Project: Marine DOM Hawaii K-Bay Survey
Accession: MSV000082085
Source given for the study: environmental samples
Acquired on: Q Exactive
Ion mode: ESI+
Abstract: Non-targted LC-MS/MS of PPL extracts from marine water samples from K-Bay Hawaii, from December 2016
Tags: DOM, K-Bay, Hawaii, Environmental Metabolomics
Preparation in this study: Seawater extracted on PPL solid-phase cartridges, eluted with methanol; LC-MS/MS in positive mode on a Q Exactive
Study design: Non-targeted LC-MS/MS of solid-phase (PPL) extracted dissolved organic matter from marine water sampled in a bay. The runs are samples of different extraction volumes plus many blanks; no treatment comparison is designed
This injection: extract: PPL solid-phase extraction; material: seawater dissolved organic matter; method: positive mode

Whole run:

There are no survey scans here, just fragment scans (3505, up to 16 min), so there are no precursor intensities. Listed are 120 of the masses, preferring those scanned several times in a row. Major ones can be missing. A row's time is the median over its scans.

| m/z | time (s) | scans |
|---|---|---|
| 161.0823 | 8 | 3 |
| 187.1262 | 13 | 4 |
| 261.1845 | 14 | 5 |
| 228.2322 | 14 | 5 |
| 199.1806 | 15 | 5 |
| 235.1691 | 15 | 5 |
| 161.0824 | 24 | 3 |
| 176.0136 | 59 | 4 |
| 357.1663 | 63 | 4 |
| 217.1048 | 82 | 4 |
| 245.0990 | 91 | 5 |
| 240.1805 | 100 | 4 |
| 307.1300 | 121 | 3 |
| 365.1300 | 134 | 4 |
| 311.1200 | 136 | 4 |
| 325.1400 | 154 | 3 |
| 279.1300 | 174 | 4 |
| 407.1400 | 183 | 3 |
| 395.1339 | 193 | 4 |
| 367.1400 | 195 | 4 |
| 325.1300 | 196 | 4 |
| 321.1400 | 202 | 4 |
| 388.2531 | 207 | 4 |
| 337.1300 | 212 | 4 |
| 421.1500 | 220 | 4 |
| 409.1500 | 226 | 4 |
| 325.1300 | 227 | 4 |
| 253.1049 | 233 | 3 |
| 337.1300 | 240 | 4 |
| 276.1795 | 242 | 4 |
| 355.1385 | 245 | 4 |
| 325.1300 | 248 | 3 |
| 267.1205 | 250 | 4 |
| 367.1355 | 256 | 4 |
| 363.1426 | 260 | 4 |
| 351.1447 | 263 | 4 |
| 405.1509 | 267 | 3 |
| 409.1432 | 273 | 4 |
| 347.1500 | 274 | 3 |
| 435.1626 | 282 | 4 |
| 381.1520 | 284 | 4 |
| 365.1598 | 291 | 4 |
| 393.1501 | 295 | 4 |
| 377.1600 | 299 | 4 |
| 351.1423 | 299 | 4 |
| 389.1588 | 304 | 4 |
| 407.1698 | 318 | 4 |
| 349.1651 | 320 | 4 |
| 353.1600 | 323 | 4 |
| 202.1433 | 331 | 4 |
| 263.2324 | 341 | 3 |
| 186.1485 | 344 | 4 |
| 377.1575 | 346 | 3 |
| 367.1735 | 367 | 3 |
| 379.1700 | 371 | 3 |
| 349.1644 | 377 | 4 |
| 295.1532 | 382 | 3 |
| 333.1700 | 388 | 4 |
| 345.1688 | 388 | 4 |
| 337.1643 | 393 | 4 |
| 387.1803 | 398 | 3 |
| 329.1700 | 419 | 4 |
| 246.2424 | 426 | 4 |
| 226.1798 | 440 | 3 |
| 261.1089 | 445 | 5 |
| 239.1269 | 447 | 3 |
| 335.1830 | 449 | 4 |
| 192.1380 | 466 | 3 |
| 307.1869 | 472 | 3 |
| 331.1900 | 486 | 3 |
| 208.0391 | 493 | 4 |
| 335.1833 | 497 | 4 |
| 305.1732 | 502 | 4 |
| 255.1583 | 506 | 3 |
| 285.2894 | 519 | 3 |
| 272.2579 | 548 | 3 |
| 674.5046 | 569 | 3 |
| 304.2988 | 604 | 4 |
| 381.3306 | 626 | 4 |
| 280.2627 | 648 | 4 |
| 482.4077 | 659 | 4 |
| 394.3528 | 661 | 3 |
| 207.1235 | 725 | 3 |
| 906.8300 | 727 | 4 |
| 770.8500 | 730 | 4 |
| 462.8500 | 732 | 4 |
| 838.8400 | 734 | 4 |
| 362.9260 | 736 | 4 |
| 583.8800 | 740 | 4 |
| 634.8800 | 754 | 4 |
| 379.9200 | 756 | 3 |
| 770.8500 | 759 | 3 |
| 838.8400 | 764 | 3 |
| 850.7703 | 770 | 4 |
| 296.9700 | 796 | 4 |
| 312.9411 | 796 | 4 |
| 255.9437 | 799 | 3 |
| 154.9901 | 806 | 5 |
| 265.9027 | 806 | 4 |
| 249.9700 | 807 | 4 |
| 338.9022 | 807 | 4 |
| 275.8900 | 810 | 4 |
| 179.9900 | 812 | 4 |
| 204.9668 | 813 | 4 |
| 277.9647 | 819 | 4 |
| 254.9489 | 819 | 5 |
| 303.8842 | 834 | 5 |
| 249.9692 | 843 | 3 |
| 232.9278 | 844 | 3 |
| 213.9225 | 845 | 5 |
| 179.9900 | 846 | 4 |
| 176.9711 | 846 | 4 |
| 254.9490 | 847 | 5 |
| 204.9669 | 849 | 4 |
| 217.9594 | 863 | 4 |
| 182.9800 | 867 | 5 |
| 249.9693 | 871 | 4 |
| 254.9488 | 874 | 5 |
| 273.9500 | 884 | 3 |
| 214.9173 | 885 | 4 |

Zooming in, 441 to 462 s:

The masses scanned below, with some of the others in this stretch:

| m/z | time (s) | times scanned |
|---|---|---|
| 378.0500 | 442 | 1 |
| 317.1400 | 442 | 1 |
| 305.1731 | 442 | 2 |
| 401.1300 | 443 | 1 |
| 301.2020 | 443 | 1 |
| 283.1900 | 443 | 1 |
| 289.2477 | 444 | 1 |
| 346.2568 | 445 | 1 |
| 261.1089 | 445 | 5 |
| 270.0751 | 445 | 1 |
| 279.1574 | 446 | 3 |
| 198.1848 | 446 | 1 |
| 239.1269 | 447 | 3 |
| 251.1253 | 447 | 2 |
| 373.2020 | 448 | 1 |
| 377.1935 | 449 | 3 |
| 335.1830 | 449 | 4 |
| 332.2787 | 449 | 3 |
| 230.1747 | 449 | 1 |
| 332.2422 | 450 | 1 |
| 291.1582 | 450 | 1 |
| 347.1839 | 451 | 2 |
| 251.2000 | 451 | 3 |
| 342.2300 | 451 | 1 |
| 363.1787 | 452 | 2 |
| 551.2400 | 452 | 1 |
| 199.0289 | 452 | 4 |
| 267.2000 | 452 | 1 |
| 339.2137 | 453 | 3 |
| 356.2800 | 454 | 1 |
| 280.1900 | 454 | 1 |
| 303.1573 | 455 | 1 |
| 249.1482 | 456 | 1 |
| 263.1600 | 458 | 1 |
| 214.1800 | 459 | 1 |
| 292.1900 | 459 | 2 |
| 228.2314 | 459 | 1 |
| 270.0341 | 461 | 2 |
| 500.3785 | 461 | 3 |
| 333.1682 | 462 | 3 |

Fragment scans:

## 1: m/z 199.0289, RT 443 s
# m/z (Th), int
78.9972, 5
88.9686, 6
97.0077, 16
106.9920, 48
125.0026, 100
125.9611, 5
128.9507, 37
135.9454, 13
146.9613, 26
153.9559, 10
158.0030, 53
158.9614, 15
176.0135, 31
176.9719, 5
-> Reads as inorganic or metal-containing ion. This scan alone may not settle the call.

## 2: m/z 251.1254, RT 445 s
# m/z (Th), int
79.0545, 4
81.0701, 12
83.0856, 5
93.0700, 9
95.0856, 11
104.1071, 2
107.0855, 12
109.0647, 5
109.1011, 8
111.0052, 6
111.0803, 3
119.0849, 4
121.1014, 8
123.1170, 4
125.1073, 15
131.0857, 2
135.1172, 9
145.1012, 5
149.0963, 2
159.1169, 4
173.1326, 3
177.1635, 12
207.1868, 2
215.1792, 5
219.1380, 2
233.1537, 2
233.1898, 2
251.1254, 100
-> Likely formula C12H20O4 ([M+Na]+, ion C12H20NaO4+).
Fragment ions:
- 251.1254 precursor
- 159.1169 C12H15+
- 149.0963 C10H13O+
- 145.1012 C11H13+
- 135.1172 C10H15+
- 131.0857 C10H11+
- 123.1170 C9H15+
- 121.1014 C9H13+
- 119.0849 C9H11+
- 111.0803 C7H11O+
- 111.0052 C3H4NaO3+
- 109.1011 C8H13+
- 109.0647 C7H9O+
- 107.0855 C8H11+
- 95.0856 C7H11+
- 93.0700 C7H9+
- 83.0856 C6H11+
- 81.0701 C6H9+
- 79.0545 C6H7+

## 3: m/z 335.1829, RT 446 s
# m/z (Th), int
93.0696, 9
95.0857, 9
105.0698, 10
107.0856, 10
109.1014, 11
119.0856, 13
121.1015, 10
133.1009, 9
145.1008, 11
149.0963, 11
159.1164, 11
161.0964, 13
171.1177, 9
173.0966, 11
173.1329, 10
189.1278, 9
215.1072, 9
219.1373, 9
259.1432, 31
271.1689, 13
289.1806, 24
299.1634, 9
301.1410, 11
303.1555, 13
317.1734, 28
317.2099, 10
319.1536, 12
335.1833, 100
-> The ion is C19H27O5+. This scan alone may not settle the call.
Fragment ions:
- 335.1833 precursor
- 319.1536 C18H23O5+ loss of CH4
- 317.1734 C19H25O4+ loss of H2O
- 299.1634 C19H23O3+ loss of 2 H2O
- 289.1806 C18H25O3+ loss of CH2O2
- 271.1689 C18H23O2+ loss of CH2O2 + H2O
- 219.1373 C14H19O2+
- 215.1072 C14H15O2+
- 189.1278 C13H17O+
- 173.1329 C13H17+
- 173.0966 C12H13O+
- 171.1177 C13H15+
- 161.0964 C11H13O+
- 159.1164 C12H15+
- 149.0963 C10H13O+
- 145.1008 C11H13+
- 133.1009 C10H13+
- 121.1015 C9H13+
- 119.0856 C9H11+
- 109.1014 C8H13+
- 107.0856 C8H11+
- 105.0698 C8H9+
- 95.0857 C7H11+
- 93.0696 C7H9+

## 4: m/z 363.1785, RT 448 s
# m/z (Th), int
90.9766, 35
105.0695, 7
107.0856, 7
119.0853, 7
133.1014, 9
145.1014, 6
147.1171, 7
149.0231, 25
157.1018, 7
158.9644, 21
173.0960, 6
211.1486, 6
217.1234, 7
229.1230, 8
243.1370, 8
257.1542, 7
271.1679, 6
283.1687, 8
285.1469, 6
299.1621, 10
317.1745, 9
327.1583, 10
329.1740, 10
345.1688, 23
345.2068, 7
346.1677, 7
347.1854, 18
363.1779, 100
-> Tentative composition C20H27O6+.
Fragment ions:
- 363.1779 precursor
- 345.1688 C20H25O5+ loss of H2O
- 327.1583 C20H23O4+ loss of 2 H2O
- 317.1745 C19H25O4+ loss of CH2O2
- 299.1621 C19H23O3+ loss of CH2O2 + H2O
- 285.1469 C18H21O3+ loss of C2H6O3
- 283.1687 C19H23O2+ loss of CH4O4
- 271.1679 C18H23O2+ loss of C2H4O4
- 257.1542 C17H21O2+
- 243.1370 C16H19O2+
- 229.1230 C15H17O2+
- 217.1234 C14H17O2+
- 211.1486 C16H19+
- 173.0960 C12H13O+
- 157.1018 C12H13+
- 149.0231 C8H5O3+
- 147.1171 C11H15+
- 145.1014 C11H13+
- 133.1014 C10H13+
- 119.0853 C9H11+
- 107.0856 C8H11+
- 105.0695 C8H9+

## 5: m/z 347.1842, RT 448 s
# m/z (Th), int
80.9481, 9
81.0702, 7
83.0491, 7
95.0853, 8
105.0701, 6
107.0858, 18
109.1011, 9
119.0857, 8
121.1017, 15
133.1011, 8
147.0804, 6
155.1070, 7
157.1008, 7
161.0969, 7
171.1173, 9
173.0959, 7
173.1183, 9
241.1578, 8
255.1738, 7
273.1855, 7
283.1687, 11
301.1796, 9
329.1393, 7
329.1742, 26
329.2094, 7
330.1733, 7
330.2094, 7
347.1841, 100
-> The ion is C20H27O5+.
Fragment ions:
- 347.1841 precursor
- 329.1742 C20H25O4+ loss of H2O
- 301.1796 C19H25O3+ loss of CH2O2
- 283.1687 C19H23O2+ loss of CH2O2 + H2O
- 273.1855 C18H25O2+ loss of C2H2O3
- 255.1738 C18H23O+ loss of C2H4O4
- 241.1578 C17H21O+
- 173.1183 C9H17O3+
- 173.0959 C12H13O+
- 171.1173 C13H15+
- 161.0969 C11H13O+
- 157.1008 C12H13+
- 155.1070 C9H15O2+
- 147.0804 C10H11O+
- 133.1011 C10H13+
- 121.1017 C9H13+
- 119.0857 C9H11+
- 109.1011 C8H13+
- 107.0858 C8H11+
- 105.0701 C8H9+
- 95.0853 C7H11+
- 83.0491 C5H7O+
- 81.0702 C6H9+

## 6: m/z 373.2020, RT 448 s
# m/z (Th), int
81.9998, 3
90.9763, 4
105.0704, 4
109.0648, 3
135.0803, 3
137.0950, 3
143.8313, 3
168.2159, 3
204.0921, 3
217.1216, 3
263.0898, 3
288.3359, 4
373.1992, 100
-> Tentative composition C22H29O5+. Likely class: Fatty Acyls.
Fragment ions:
- 373.1992 precursor
- 263.0898 C14H15O5+
- 217.1216 C14H17O2+
- 204.0921 C16H12+•
- 137.0950 C9H13O+
- 135.0803 C9H11O+
- 109.0648 C7H9O+
- 105.0704 C8H9+
Structure candidates for C22H28O5 [M+H]+, most likely first:
- Pyrethrin II, C=CC=CCC1=C(C)C(OC(=O)C2C(C=C(C)C(=O)OC)C2(C)C)CC1=O, p=0.46
- not listed, p=0.54

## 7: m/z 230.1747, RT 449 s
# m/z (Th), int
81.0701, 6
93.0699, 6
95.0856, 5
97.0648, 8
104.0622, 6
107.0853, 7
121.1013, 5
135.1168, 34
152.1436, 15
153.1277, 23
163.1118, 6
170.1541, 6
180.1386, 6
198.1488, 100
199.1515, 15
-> Likely formula C12H23NO3 ([M+H]+, ion C12H24NO3+). Likely class: Fatty Acyls.
Fragment ions:
- 198.1488 C11H20NO2+ loss of CH4O
- 180.1386 C11H18NO+
- 170.1541 C10H20NO+ loss of C2H4O2
- 163.1118 C11H15O+
- 153.1277 C10H17O+ loss of C2H7NO2
- 152.1436 C10H18N+ loss of C2H6O3
- 135.1168 C10H15+
- 121.1013 C9H13+
- 107.0853 C8H11+
- 97.0648 C6H9O+
- 95.0856 C7H11+
- 93.0699 C7H9+
- 81.0701 C6H9+

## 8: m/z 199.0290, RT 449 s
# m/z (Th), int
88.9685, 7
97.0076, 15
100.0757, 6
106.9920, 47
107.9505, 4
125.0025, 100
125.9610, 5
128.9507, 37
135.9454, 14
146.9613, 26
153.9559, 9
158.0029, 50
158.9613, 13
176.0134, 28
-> Reads as inorganic or metal-containing ion. This scan alone may not settle the call.

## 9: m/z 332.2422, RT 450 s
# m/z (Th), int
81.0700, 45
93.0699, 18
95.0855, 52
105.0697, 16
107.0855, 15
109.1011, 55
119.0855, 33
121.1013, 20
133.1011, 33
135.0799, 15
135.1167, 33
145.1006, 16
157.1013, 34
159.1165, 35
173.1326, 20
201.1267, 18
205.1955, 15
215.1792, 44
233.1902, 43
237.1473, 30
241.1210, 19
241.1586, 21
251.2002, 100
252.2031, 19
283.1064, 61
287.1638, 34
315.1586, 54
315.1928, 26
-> Low-mass fragments fit 173.1326 C13H17+, 159.1165 C12H15+, 157.1013 C12H13+, 135.1167 C10H15+, 133.1011 C10H13+, 121.1013 C9H13+, 119.0855 C9H11+, 109.1011 C8H13+, 107.0855 C8H11+, 105.0697 C8H9+, 95.0855 C7H11+, 93.0699 C7H9+, 81.0700 C6H9+.

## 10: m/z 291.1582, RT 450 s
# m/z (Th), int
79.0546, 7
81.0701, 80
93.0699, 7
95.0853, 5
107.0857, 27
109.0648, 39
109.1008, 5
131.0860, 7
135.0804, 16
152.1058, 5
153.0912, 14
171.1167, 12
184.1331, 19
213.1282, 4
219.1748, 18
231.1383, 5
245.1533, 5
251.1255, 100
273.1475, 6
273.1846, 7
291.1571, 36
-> Tentative composition C15H24NaO4+.
Fragment ions:
- 291.1571 precursor
- 273.1475 C15H22NaO3+ loss of H2O
- 251.1255 C12H20NaO4+ loss of C3H4
- 231.1383 C15H19O2+
- 213.1282 C15H17O+
- 171.1167 C13H15+
- 153.0912 C9H13O2+
- 135.0804 C9H11O+
- 131.0860 C10H11+
- 109.1008 C8H13+
- 109.0648 C7H9O+
- 107.0857 C8H11+
- 95.0853 C7H11+
- 93.0699 C7H9+
- 81.0701 C6H9+
- 79.0546 C6H7+

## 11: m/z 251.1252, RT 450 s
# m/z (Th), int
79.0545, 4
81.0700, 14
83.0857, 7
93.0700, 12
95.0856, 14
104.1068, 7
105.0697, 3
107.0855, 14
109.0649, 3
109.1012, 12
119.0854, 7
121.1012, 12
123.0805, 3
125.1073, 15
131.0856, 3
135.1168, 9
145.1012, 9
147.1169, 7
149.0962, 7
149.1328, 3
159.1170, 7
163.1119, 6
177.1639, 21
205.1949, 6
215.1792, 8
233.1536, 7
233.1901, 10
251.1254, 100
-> Likely formula C12H20O4 ([M+Na]+, ion C12H20NaO4+).
Fragment ions:
- 251.1254 precursor
- 163.1119 C11H15O+
- 159.1170 C12H15+
- 149.1328 C11H17+
- 149.0962 C10H13O+
- 147.1169 C11H15+
- 145.1012 C11H13+
- 135.1168 C10H15+
- 131.0856 C10H11+
- 123.0805 C8H11O+
- 121.1012 C9H13+
- 119.0854 C9H11+
- 109.1012 C8H13+
- 109.0649 C7H9O+
- 107.0855 C8H11+
- 105.0697 C8H9+
- 95.0856 C7H11+
- 93.0700 C7H9+
- 83.0857 C6H11+
- 81.0700 C6H9+
- 79.0545 C6H7+

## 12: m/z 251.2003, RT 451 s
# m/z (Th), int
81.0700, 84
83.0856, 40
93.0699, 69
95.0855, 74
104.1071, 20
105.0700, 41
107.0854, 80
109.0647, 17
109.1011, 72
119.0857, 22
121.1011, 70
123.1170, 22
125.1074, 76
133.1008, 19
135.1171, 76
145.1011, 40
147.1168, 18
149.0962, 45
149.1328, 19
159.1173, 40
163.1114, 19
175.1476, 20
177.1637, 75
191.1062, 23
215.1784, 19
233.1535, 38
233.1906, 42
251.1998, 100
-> The ion is C16H27O2+.
Fragment ions:
- 251.1998 precursor
- 233.1906 C16H25O+ loss of H2O
- 215.1784 C16H23+ loss of 2 H2O
- 177.1637 C13H21+ loss of C3H6O2
- 175.1476 C13H19+ loss of C3H8O2
- 163.1114 C11H15O+ loss of C5H12O
- 149.1328 C11H17+
- 149.0962 C10H13O+
- 147.1168 C11H15+
- 135.1171 C10H15+
- 133.1008 C10H13+
- 123.1170 C9H15+
- 121.1011 C9H13+
- 119.0857 C9H11+
- 109.1011 C8H13+
- 109.0647 C7H9O+
- 107.0854 C8H11+
- 105.0700 C8H9+
- 95.0855 C7H11+
- 93.0699 C7H9+
- 83.0856 C6H11+
- 81.0700 C6H9+
Structure candidates for C16H26O2 [M+H]+, most likely first:
- Sclareolide, CC1(C)CCCC2(C)C1CCC1(C)OC(=O)CC12, p=0.27
- not listed, p=0.73

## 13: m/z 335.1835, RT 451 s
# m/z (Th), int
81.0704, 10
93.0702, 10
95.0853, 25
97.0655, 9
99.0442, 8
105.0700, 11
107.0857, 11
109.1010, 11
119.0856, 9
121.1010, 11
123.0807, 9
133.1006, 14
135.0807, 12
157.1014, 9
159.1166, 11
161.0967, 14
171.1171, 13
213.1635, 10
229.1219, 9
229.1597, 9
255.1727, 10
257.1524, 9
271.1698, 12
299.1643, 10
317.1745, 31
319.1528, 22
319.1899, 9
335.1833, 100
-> Tentative composition C19H27O5+.
Fragment ions:
- 335.1833 precursor
- 319.1528 C18H23O5+ loss of CH4
- 317.1745 C19H25O4+ loss of H2O
- 299.1643 C19H23O3+ loss of 2 H2O
- 271.1698 C18H23O2+ loss of CH2O2 + H2O
- 257.1524 C17H21O2+ loss of C2H6O3
- 255.1727 C18H23O+ loss of CH4O4
- 229.1597 C16H21O+
- 229.1219 C15H17O2+
- 213.1635 C16H21+
- 171.1171 C13H15+
- 161.0967 C11H13O+
- 159.1166 C12H15+
- 157.1014 C12H13+
- 135.0807 C9H11O+
- 133.1006 C10H13+
- 123.0807 C8H11O+
- 121.1010 C9H13+
- 119.0856 C9H11+
- 109.1010 C8H13+
- 107.0857 C8H11+
- 105.0700 C8H9+
- 99.0442 C5H7O2+
- 97.0655 C6H9O+
- 95.0853 C7H11+
- 93.0702 C7H9+
- 81.0704 C6H9+

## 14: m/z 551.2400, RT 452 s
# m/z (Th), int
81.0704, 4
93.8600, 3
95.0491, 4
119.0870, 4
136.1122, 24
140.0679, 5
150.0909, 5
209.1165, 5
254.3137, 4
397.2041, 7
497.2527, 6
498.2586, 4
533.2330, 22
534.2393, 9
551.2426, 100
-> Low-mass fragments fit 136.1122 C9H14N+, 81.0704 C6H9+.

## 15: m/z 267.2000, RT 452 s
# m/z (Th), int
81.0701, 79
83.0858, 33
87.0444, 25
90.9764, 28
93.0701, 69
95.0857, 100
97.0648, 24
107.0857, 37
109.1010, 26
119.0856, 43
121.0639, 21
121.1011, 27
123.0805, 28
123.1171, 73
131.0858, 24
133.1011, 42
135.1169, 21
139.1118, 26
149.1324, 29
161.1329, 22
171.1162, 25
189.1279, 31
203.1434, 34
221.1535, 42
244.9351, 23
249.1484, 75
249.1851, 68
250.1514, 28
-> Unknown.

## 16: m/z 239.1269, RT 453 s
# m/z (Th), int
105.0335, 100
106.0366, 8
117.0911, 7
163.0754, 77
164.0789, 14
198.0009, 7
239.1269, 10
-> Likely formula C13H18O4 ([M+H]+, ion C13H19O4+). Likely class: Benzene and substituted derivatives.
Fragment ions:
- 239.1269 precursor
- 163.0754 C10H11O2+ loss of C3H8O2
- 117.0911 C6H13O2+
- 105.0335 C7H5O+

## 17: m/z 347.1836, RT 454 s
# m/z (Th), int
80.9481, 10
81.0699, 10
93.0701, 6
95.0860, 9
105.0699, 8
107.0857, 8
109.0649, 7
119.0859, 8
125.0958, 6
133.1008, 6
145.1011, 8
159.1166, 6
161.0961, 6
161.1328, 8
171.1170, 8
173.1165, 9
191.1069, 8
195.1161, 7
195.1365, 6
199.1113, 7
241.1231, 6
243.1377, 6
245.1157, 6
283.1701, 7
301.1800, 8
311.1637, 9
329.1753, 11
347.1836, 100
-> The ion is C20H27O5+.
Fragment ions:
- 347.1836 precursor
- 329.1753 C20H25O4+ loss of H2O
- 311.1637 C20H23O3+ loss of 2 H2O
- 301.1800 C19H25O3+ loss of CH2O2
- 283.1701 C19H23O2+ loss of CH2O2 + H2O
- 245.1157 C15H17O3+
- 243.1377 C16H19O2+
- 241.1231 C16H17O2+
- 199.1113 C14H15O+
- 195.1161 C15H15+
- 191.1069 C12H15O2+
- 173.1165 C9H17O3+
- 171.1170 C13H15+
- 161.1328 C12H17+
- 161.0961 C11H13O+
- 159.1166 C12H15+
- 145.1011 C11H13+
- 133.1008 C10H13+
- 125.0958 C8H13O+
- 119.0859 C9H11+
- 109.0649 C7H9O+
- 107.0857 C8H11+
- 105.0699 C8H9+
- 95.0860 C7H11+
- 93.0701 C7H9+
- 81.0699 C6H9+

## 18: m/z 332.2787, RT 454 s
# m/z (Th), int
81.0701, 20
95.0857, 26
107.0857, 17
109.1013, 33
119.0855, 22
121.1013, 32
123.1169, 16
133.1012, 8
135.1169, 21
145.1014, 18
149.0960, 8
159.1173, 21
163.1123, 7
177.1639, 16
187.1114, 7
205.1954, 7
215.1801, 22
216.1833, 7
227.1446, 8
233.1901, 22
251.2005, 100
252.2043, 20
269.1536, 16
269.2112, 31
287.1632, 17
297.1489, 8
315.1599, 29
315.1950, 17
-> Likely formula C18H34O4 ([M+NH4]+, ion C18H38NO4+). This scan alone may not settle the call.
Fragment ions:
- 269.2112 C16H29O3+
- 251.2005 C16H27O2+
- 233.1901 C16H25O+
- 215.1801 C16H23+
- 205.1954 C15H25+
- 177.1639 C13H21+
- 163.1123 C11H15O+
- 159.1173 C12H15+
- 149.0960 C10H13O+
- 145.1014 C11H13+
- 135.1169 C10H15+
- 133.1012 C10H13+
- 123.1169 C9H15+
- 121.1013 C9H13+
- 119.0855 C9H11+
- 109.1013 C8H13+
- 107.0857 C8H11+
- 95.0857 C7H11+
- 81.0701 C6H9+

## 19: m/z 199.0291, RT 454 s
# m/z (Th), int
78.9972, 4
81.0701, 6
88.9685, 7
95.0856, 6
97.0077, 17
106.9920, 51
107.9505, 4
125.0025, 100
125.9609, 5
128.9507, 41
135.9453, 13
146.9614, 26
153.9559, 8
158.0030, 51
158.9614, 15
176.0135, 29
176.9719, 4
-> Reads as inorganic or metal-containing ion. This scan alone may not settle the call.

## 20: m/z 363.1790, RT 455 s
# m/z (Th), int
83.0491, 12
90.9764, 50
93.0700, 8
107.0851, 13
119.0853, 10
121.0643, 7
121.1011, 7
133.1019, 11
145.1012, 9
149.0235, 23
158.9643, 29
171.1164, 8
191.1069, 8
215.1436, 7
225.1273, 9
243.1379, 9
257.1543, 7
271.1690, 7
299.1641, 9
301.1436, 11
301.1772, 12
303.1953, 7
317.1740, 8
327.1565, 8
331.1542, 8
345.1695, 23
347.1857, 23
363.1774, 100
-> Likely formula C20H26O6 ([M+H]+, ion C20H27O6+).
Fragment ions:
- 363.1774 precursor
- 345.1695 C20H25O5+ loss of H2O
- 331.1542 C19H23O5+ loss of CH4O
- 317.1740 C19H25O4+ loss of CH2O2
- 301.1436 C18H21O4+ loss of C2H6O2
- 299.1641 C19H23O3+ loss of CH2O2 + H2O
- 271.1690 C18H23O2+ loss of C2H4O4
- 257.1543 C17H21O2+
- 243.1379 C16H19O2+
- 225.1273 C16H17O+
- 215.1436 C15H19O+
- 191.1069 C12H15O2+
- 171.1164 C13H15+
- 149.0235 C8H5O3+
- 145.1012 C11H13+
- 133.1019 C10H13+
- 121.1011 C9H13+
- 121.0643 C8H9O+
- 119.0853 C9H11+
- 107.0851 C8H11+
- 93.0700 C7H9+
- 83.0491 C5H7O+

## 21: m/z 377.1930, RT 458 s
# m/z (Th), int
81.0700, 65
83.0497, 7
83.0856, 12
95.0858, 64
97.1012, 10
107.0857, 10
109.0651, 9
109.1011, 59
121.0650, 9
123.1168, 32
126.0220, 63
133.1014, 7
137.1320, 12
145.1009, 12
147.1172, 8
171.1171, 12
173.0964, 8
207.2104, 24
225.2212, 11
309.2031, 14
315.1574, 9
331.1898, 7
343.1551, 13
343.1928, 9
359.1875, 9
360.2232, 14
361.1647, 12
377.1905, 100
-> Mass differences fit CH2O2 to 331.1898. Low-mass fragments fit 171.1171 C13H15+, 147.1172 C11H15+, 145.1009 C11H13+, 137.1320 C10H17+, 133.1014 C10H13+, 123.1168 C9H15+, 109.1011 C8H13+, 107.0857 C8H11+, 97.1012 C7H13+, 95.0858 C7H11+, 83.0856 C6H11+, 83.0497 C5H7O+, 81.0700 C6H9+.

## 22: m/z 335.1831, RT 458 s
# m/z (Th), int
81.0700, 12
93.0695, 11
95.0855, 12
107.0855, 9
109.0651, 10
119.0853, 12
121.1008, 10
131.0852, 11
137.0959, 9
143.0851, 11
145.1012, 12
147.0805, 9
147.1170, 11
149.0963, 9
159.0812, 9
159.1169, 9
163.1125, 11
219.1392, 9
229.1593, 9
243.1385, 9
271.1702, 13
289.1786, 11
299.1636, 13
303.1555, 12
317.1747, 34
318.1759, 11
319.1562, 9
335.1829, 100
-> The ion is C19H27O5+. This scan alone may not settle the call.
Fragment ions:
- 335.1829 precursor
- 319.1562 C18H23O5+ loss of CH4
- 317.1747 C19H25O4+ loss of H2O
- 299.1636 C19H23O3+ loss of 2 H2O
- 289.1786 C18H25O3+ loss of CH2O2
- 271.1702 C18H23O2+ loss of CH2O2 + H2O
- 243.1385 C16H19O2+ loss of C3H8O3
- 229.1593 C16H21O+
- 219.1392 C14H19O2+
- 163.1125 C11H15O+
- 159.1169 C12H15+
- 159.0812 C11H11O+
- 149.0963 C10H13O+
- 147.1170 C11H15+
- 147.0805 C10H11O+
- 145.1012 C11H13+
- 143.0851 C11H11+
- 137.0959 C9H13O+
- 131.0852 C10H11+
- 121.1008 C9H13+
- 119.0853 C9H11+
- 109.0651 C7H9O+
- 107.0855 C8H11+
- 95.0855 C7H11+
- 93.0695 C7H9+
- 81.0700 C6H9+

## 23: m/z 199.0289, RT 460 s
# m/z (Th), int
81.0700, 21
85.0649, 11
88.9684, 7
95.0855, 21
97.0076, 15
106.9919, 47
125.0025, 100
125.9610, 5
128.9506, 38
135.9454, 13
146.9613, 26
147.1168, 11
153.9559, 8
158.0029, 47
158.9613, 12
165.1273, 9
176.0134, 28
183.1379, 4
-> Reads as inorganic or metal-containing ion. This scan alone may not settle the call.

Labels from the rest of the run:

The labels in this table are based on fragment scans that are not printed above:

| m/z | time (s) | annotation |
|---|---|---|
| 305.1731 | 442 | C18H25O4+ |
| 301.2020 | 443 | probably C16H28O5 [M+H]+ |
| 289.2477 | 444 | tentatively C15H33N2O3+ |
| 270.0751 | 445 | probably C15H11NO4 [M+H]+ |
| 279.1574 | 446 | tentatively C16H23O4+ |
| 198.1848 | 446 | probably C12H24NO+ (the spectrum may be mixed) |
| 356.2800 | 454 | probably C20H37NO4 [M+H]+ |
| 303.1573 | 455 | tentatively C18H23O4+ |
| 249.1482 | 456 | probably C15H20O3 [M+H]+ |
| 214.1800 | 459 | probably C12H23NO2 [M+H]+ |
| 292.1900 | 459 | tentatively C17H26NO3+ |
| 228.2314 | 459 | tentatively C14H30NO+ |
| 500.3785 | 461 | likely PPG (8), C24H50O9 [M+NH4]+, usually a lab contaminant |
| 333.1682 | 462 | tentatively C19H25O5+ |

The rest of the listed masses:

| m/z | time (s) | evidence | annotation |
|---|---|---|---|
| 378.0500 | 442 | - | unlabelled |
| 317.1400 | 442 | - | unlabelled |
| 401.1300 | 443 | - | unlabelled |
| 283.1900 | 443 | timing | probably [M+H-H2O]+ of the molecule that gives 301.2020 (C16H28O5) |
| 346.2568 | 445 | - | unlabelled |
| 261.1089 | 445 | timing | probably [M+Na]+ of the molecule that gives 239.1269 (C13H18O4) |
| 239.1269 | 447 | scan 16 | probably C13H18O4 [M+H]+ |
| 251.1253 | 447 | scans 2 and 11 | probably C12H20O4 [M+Na]+ |
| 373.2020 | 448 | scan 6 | tentatively C22H29O5+ |
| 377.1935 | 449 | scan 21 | unlabelled |
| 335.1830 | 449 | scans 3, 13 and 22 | probably C19H27O5+ |
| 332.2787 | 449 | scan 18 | probably C18H34O4 [M+NH4]+ |
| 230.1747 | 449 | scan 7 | probably C12H23NO3 [M+H]+ |
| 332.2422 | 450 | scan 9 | unlabelled |
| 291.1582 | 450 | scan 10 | tentatively C15H24NaO4+ |
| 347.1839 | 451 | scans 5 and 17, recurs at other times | C20H27O5+ (perhaps background, or a peak's tail) |
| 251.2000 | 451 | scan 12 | C16H27O2+ |
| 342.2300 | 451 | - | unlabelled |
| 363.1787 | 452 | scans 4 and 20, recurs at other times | probably C20H26O6 [M+H]+ (perhaps background, or a peak's tail) |
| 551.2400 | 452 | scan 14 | unlabelled |
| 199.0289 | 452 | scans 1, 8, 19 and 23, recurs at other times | probably an inorganic or metal-containing ion (perhaps background, or a peak's tail) |
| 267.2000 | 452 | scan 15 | unlabelled |
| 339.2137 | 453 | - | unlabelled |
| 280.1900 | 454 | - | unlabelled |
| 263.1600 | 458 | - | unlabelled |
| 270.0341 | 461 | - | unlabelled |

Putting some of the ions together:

- At 443 s, 2 masses probably come from one molecule, C16H28O5: 301.2020 [M+H]+ and 283.1900 [M+H-H2O]+.
- At 447 s, 2 masses probably come from one molecule, C13H18O4: 239.1269 [M+H]+ and 261.1089 [M+Na]+.